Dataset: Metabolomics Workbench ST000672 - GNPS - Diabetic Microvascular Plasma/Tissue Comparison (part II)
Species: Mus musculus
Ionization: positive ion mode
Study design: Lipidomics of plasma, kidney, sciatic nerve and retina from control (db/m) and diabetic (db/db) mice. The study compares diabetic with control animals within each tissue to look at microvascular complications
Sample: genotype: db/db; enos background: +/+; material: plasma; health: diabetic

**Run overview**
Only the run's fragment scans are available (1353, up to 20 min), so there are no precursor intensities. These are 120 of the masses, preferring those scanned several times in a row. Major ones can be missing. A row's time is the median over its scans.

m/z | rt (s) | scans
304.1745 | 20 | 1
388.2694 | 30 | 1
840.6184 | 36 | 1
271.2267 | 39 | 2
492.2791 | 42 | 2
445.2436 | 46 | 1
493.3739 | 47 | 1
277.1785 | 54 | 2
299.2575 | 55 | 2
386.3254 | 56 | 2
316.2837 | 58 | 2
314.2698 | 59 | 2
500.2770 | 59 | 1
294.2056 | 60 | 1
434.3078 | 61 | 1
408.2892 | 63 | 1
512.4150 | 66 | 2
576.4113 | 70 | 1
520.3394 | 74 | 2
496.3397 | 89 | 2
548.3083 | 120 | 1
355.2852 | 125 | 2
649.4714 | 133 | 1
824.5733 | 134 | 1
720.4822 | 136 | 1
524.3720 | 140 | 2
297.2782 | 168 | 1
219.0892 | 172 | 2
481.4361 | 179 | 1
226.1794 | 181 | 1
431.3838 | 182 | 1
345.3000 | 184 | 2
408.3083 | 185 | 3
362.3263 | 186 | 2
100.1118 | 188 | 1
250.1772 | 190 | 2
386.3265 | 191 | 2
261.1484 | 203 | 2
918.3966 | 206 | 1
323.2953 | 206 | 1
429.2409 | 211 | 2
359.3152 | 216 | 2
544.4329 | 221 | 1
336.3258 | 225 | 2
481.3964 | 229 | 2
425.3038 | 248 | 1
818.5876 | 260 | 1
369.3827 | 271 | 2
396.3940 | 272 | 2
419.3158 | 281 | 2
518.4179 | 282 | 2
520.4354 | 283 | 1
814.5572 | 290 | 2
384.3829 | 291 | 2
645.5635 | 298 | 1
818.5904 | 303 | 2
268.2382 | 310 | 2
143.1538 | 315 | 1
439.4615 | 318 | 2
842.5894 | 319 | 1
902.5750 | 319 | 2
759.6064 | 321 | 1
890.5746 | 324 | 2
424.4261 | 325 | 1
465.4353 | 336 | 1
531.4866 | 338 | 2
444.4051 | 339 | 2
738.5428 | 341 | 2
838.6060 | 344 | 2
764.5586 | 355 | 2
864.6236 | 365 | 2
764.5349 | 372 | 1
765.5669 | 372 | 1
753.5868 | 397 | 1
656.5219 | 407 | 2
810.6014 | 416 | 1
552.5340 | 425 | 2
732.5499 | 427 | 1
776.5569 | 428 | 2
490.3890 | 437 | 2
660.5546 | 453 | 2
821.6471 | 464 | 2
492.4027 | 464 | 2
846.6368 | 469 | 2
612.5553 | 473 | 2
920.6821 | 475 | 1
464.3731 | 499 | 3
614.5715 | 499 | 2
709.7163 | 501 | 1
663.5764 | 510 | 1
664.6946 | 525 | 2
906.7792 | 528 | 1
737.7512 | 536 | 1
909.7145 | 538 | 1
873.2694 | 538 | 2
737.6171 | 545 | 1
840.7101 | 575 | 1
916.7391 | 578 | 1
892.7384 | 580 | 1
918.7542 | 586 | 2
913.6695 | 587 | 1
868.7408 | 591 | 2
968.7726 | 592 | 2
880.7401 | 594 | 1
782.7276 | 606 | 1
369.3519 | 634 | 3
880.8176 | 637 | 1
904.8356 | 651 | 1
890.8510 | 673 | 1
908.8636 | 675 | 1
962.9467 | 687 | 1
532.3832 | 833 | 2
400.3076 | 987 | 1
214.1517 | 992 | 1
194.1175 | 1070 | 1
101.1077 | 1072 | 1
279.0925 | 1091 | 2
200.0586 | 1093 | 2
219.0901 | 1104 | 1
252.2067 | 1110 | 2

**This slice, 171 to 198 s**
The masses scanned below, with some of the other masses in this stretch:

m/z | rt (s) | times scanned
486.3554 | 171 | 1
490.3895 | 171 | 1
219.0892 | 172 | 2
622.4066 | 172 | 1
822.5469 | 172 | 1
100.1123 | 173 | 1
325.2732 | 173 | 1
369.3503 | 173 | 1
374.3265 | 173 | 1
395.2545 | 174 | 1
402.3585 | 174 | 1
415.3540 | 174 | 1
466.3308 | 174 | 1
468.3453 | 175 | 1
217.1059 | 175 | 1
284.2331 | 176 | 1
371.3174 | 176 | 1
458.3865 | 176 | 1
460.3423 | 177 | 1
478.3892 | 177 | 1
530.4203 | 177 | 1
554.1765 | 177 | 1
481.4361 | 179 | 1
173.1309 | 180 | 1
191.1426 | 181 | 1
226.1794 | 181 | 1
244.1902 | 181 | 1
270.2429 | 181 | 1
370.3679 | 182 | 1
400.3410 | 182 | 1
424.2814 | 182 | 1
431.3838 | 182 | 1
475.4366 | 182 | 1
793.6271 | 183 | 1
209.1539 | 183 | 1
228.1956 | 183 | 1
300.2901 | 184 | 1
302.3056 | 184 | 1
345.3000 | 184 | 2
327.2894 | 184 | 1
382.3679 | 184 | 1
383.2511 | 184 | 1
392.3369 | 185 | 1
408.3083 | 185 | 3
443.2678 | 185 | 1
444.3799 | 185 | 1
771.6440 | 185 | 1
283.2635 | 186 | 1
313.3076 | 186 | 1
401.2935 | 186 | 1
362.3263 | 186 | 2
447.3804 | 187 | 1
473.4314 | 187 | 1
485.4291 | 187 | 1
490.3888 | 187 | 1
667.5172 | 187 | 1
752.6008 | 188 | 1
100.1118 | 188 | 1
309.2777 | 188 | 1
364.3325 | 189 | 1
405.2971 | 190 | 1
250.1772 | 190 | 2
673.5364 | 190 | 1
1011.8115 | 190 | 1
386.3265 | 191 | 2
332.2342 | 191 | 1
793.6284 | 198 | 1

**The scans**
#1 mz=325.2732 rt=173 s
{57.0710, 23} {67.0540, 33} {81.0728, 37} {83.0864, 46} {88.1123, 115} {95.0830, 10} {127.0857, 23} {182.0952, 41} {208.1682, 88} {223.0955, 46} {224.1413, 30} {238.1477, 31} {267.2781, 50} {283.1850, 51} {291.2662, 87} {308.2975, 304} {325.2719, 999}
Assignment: Fragments with one fitting formula: 88.1123 C5H14N+, 83.0864 C6H11+, 67.0540 C5H7+, 57.0710 C4H9+. Formula: undetermined. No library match.

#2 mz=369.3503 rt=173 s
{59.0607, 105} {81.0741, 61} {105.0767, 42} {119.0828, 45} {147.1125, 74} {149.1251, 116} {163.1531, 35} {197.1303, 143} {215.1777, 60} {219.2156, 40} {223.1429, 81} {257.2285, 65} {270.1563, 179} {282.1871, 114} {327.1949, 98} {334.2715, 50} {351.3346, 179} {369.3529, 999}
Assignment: Fragments with one fitting formula: 147.1125 C6H15N2O2+, 59.0607 C2H7N2+. Formula: undetermined. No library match.

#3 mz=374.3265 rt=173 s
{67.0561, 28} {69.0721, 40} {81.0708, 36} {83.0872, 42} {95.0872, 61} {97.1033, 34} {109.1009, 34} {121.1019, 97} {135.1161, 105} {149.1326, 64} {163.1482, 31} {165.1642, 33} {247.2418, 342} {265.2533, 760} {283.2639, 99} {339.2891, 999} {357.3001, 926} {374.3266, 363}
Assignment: Lipid MG 18:1 (C21H40O4, [M+NH4]+); chains and positions are not fixed.
Peaks: m/z 121.1019 C9H13+; m/z 135.1161 C10H15+; m/z 149.1326 C11H17+; m/z 247.2418 C18H31+; m/z 265.2533 C18H33O+; m/z 283.2639 C18H35O2+ loss of C3H9NO2; m/z 339.2891 C21H39O3+ loss of H2O + NH3; m/z 357.3001 C21H41O4+ loss of NH3; m/z 374.3266 precursor

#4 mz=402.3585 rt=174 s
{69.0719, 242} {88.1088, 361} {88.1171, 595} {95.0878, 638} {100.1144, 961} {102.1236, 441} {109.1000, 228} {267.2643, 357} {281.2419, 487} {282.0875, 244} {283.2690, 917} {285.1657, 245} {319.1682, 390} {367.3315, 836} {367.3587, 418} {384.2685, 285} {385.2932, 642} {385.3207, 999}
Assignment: Formula: undetermined. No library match.

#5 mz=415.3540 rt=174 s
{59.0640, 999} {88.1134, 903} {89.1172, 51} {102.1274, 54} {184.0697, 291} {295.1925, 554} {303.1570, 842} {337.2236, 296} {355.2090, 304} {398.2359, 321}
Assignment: The ion is C23H47N2O4+. Another ion of the same compound would help confirm this.

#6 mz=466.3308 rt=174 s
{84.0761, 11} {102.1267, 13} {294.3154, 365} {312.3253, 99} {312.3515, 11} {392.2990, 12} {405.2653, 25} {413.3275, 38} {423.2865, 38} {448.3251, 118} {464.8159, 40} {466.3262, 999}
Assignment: Tentative formulas, best first: C30H44NO3+, score 0.55. If right, neutral C30H43NO3, [M+H]+. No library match.

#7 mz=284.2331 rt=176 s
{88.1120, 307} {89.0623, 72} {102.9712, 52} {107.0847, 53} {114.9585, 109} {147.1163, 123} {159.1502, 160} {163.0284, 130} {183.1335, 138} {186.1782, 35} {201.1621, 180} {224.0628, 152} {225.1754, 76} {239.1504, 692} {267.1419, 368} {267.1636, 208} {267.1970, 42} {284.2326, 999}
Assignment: Fragments with one fitting formula: 159.1502 C8H19N2O+, 88.1120 C5H14N+. Formula: undetermined. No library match.

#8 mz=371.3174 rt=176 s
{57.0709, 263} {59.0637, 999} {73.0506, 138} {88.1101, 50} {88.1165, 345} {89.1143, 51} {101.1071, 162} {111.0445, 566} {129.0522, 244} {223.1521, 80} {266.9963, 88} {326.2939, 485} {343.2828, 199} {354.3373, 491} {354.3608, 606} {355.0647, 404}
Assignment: Tentative composition C22H43O4+. A better scan would help confirm this.

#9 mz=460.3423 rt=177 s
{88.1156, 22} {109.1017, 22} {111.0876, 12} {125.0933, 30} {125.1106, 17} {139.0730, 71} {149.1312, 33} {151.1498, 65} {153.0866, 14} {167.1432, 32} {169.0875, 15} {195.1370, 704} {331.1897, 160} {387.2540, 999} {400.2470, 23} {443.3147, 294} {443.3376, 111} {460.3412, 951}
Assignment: The ion is C28H46NO4+.
Peaks: m/z 195.1370 C12H19O2+; m/z 331.1897 C20H27O4+; m/z 387.2540 C24H35O4+ loss of C4H11N; m/z 443.3147 C28H43O4+ loss of NH3; m/z 443.3376 C28H45NO3+•; m/z 460.3412 precursor

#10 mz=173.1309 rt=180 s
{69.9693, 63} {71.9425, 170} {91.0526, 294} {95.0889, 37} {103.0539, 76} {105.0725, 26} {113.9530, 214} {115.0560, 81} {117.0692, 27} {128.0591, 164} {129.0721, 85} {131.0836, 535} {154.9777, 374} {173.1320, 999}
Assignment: Losses from the precursor: C3H6 to 131.0836. Fragments with one fitting formula: 103.0539 C8H7+. Formula: undetermined. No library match.

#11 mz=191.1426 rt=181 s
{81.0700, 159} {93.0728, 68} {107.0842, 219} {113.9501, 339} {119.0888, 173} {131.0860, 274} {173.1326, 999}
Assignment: Losses from the precursor: H2O to 173.1326. Fragments with one fitting formula: 173.1326 C13H17+, 131.0860 C10H11+, 81.0700 C6H9+. Formula: undetermined. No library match.

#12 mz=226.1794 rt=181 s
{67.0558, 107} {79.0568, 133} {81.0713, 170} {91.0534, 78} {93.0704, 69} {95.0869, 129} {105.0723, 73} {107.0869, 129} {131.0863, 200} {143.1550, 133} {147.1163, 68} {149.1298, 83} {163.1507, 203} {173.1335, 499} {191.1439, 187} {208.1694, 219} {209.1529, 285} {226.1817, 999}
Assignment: The ion is C13H24NO2+.
Peaks: m/z 91.0534 C7H7+; m/z 93.0704 C7H9+; m/z 95.0869 C7H11+; m/z 107.0869 C8H11+; m/z 131.0863 C10H11+; m/z 147.1163 C11H15+; m/z 173.1335 C13H17+ loss of 2 H2O + NH3; m/z 191.1439 C13H19O+ loss of H2O + NH3; m/z 208.1694 C13H22NO+ loss of H2O; m/z 209.1529 C13H21O2+ loss of NH3; m/z 226.1817 precursor

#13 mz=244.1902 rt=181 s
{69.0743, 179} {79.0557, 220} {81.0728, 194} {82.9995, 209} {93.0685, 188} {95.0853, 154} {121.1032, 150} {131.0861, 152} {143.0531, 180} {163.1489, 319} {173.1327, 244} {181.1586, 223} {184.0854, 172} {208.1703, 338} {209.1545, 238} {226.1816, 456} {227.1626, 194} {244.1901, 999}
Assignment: The ion is C13H26NO3+.

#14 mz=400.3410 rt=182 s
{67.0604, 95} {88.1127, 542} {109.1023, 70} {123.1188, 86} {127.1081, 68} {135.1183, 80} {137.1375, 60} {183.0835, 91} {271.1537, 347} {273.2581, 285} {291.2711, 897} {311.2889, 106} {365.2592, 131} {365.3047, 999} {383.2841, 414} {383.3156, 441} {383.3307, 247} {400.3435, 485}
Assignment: The ion is C23H46NO4+. A better scan would help confirm this.
Peaks: m/z 109.1023 C8H13+; m/z 273.2581 C20H33+; m/z 365.3047 C23H41O3+ loss of H2O + NH3; m/z 383.3156 C23H43O4+ loss of NH3; m/z 400.3435 precursor

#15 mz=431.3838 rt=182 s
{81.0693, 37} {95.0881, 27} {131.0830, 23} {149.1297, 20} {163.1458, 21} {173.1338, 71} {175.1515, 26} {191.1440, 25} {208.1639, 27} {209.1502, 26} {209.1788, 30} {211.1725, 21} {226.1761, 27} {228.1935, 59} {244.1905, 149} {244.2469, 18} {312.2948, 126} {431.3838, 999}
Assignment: Fragments with one fitting formula: 173.1338 C13H17+. Formula: undetermined. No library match.

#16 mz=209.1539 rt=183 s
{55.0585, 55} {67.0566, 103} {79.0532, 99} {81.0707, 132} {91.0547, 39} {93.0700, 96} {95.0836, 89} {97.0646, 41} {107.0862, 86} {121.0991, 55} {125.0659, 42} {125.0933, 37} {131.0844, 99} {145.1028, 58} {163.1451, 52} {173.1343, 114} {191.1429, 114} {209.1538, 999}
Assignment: The ion is C13H21O2+. A better scan would help confirm this.

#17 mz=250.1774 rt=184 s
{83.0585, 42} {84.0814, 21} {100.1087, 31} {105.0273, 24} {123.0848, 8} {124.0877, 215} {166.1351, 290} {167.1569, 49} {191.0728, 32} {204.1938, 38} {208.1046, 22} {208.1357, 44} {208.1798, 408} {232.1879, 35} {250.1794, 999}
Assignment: [M+Na]+ of C13H25NO2; a weak lead is 13-aminotridec-8-enoic acid, NCCCCC=CCCCCCCC(=O)O or something close to it. Class: Fatty Acyls. Another ion of the same compound would help confirm this.
Peaks: m/z 84.0814 C5H10N+; m/z 250.1794 precursor

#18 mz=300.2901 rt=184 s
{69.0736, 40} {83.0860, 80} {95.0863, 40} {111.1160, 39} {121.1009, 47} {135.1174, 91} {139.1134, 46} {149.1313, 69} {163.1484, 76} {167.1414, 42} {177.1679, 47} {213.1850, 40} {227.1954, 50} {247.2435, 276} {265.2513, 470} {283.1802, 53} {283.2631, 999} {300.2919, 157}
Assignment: The ion is C18H38NO2+.
Peaks: m/z 83.0860 C6H11+; m/z 95.0863 C7H11+; m/z 121.1009 C9H13+; m/z 135.1174 C10H15+; m/z 163.1484 C12H19+; m/z 247.2435 C18H31+ loss of 2 H2O + NH3; m/z 265.2513 C18H33O+ loss of H2O + NH3; m/z 283.2631 C18H35O2+ loss of NH3; m/z 300.2919 precursor

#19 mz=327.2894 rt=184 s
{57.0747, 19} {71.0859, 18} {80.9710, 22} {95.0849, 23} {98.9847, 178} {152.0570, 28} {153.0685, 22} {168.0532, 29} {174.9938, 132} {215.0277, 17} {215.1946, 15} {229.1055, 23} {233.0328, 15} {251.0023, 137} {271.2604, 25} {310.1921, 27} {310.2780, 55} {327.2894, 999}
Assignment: Tentative composition C20H39O3+. The call may need more than this one scan.

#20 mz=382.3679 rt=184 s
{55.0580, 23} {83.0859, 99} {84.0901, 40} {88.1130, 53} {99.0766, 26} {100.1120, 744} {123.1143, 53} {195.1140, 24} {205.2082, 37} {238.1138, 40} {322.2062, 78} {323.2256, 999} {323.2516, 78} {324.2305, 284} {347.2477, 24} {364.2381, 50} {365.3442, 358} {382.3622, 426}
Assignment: Likely formula C24H47NO2 ([M+H]+, ion C24H48NO2+).

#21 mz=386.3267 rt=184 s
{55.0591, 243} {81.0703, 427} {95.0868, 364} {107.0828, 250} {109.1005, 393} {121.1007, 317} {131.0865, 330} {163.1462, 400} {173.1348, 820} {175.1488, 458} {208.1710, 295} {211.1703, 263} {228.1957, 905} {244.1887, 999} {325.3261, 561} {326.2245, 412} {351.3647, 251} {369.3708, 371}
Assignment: Fragments with one fitting formula: 131.0865 C10H11+, 95.0868 C7H11+, 81.0703 C6H9+. Formula: undetermined. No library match.

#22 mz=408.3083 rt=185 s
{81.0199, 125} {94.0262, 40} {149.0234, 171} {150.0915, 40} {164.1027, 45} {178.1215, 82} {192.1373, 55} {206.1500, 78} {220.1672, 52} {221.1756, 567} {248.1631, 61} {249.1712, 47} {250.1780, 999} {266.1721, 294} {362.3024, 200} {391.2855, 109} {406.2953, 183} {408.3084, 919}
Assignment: Tentative composition C24H42NO4+. A better scan would help confirm this.

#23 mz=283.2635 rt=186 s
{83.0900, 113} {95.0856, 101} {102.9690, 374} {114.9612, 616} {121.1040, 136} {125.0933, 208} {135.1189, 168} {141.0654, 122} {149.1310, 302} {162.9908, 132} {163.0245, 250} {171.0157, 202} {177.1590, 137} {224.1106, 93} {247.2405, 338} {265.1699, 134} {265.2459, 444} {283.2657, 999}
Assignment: Tentative composition C18H35O2+. Much of the strong signal is not assigned to this ion.

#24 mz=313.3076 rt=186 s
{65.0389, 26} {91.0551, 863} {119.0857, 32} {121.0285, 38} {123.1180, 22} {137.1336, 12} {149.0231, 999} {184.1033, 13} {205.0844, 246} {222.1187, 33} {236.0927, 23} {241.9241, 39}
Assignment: Tentative composition C20H41O2+.

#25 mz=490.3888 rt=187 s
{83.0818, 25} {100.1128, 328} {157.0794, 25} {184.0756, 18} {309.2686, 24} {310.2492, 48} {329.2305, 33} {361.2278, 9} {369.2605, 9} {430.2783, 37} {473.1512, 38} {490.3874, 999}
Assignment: Likely formula C30H51NO4 ([M+H]+, ion C30H52NO4+). Class: Steroids and steroid derivatives. A better scan would help confirm this.
Peaks: m/z 100.1128 C6H14N+; m/z 184.0756 C12H10NO+; m/z 490.3874 precursor

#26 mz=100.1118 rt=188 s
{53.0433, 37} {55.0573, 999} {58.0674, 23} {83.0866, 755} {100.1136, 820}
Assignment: Tentative composition C6H14N+. A better scan would help confirm this.

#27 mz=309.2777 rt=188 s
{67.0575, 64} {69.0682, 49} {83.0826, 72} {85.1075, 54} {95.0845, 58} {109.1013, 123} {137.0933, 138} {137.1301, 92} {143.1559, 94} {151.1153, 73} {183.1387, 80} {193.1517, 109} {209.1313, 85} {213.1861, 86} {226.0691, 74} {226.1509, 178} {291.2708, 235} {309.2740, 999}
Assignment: Tentative composition C20H37O2+.

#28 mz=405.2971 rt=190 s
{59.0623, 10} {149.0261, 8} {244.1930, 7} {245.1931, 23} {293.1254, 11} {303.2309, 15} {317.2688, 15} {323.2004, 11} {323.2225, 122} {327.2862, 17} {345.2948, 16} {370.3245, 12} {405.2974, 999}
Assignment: Tentative composition C23H42NaO4+. Another ion of the same compound would help confirm this.

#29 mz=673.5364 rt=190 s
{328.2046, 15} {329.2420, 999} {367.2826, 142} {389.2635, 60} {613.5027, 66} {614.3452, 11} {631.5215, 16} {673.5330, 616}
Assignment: Tentative formulas, best first: C37H73N2O8+, score 0.15. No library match.

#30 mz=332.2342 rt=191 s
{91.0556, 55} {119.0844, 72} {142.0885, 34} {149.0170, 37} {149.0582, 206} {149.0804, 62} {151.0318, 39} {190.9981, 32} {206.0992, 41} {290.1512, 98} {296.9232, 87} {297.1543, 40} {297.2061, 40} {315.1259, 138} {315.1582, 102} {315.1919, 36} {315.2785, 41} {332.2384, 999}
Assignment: Formula: undetermined. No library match.

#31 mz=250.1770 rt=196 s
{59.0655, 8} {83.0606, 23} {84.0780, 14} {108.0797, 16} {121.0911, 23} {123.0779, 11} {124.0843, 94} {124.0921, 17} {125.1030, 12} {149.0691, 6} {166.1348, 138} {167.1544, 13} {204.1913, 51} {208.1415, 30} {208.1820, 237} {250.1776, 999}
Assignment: The ion is C13H25NNaO2+. Another ion of the same compound would help confirm this.

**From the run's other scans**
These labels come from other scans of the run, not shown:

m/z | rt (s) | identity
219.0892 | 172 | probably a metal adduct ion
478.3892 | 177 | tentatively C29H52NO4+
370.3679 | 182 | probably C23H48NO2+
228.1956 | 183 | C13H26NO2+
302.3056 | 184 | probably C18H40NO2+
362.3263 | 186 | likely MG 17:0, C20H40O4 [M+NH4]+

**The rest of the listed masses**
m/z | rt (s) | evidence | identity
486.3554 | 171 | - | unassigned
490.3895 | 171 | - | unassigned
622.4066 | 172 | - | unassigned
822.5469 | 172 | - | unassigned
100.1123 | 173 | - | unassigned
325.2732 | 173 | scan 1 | unassigned
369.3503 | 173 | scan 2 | unassigned
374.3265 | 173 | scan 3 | MG 18:1, C21H40O4 [M+NH4]+
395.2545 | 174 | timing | probably [M+K]+ of the molecule that gives 374.3265 (MG 18:1)
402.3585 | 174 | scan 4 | unassigned
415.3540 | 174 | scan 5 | probably C23H47N2O4+
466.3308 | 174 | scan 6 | unassigned
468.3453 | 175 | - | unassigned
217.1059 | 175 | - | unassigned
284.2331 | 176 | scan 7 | unassigned
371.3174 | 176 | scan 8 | tentatively C22H43O4+
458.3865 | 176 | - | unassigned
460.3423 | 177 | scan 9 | C28H46NO4+
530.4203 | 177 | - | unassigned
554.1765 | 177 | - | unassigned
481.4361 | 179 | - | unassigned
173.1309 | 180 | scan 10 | unassigned
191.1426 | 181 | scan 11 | unassigned
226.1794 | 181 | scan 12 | C13H24NO2+
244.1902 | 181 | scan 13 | probably C13H26NO3+
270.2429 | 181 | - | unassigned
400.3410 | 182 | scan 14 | probably C23H46NO4+
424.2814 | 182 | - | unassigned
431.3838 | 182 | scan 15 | unassigned
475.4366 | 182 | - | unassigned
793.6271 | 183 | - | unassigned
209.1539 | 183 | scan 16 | probably C13H21O2+
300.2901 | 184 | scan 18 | C18H38NO2+
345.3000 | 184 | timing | probably [M+H]+ of the molecule that gives 362.3263 (likely MG 17:0)
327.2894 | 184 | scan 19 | tentatively C20H39O3+
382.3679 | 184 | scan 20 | probably C24H47NO2 [M+H]+
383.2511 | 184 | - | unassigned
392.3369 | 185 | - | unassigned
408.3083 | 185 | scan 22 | tentatively C24H42NO4+
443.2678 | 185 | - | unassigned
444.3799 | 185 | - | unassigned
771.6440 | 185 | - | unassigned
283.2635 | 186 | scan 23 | tentatively C18H35O2+ (the spectrum may be mixed)
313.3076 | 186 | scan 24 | tentatively C20H41O2+
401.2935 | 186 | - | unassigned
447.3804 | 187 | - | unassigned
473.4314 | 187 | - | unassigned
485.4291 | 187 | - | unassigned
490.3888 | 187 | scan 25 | probably C30H51NO4 [M+H]+
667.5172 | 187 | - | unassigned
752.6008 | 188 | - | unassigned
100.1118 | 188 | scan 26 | tentatively C6H14N+
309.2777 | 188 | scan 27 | tentatively C20H37O2+
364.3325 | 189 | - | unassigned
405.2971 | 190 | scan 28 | tentatively C23H42NaO4+
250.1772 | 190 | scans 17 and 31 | tentatively 13-aminotridec-8-enoic acid or an isomer, C13H25NO2 [M+Na]+
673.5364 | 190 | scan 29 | unassigned
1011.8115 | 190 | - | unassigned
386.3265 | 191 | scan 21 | unassigned
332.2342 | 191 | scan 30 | unassigned
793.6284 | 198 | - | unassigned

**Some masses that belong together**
- At 173 s, 2 masses probably come from one molecule, MG 18:1 (C21H40O4): 374.3265 [M+NH4]+ and 395.2545 [M+K]+.
- At 186 s, 2 masses probably come from one molecule, likely MG 17:0 (C20H40O4): 362.3263 [M+NH4]+ and 345.3000 [M+H]+.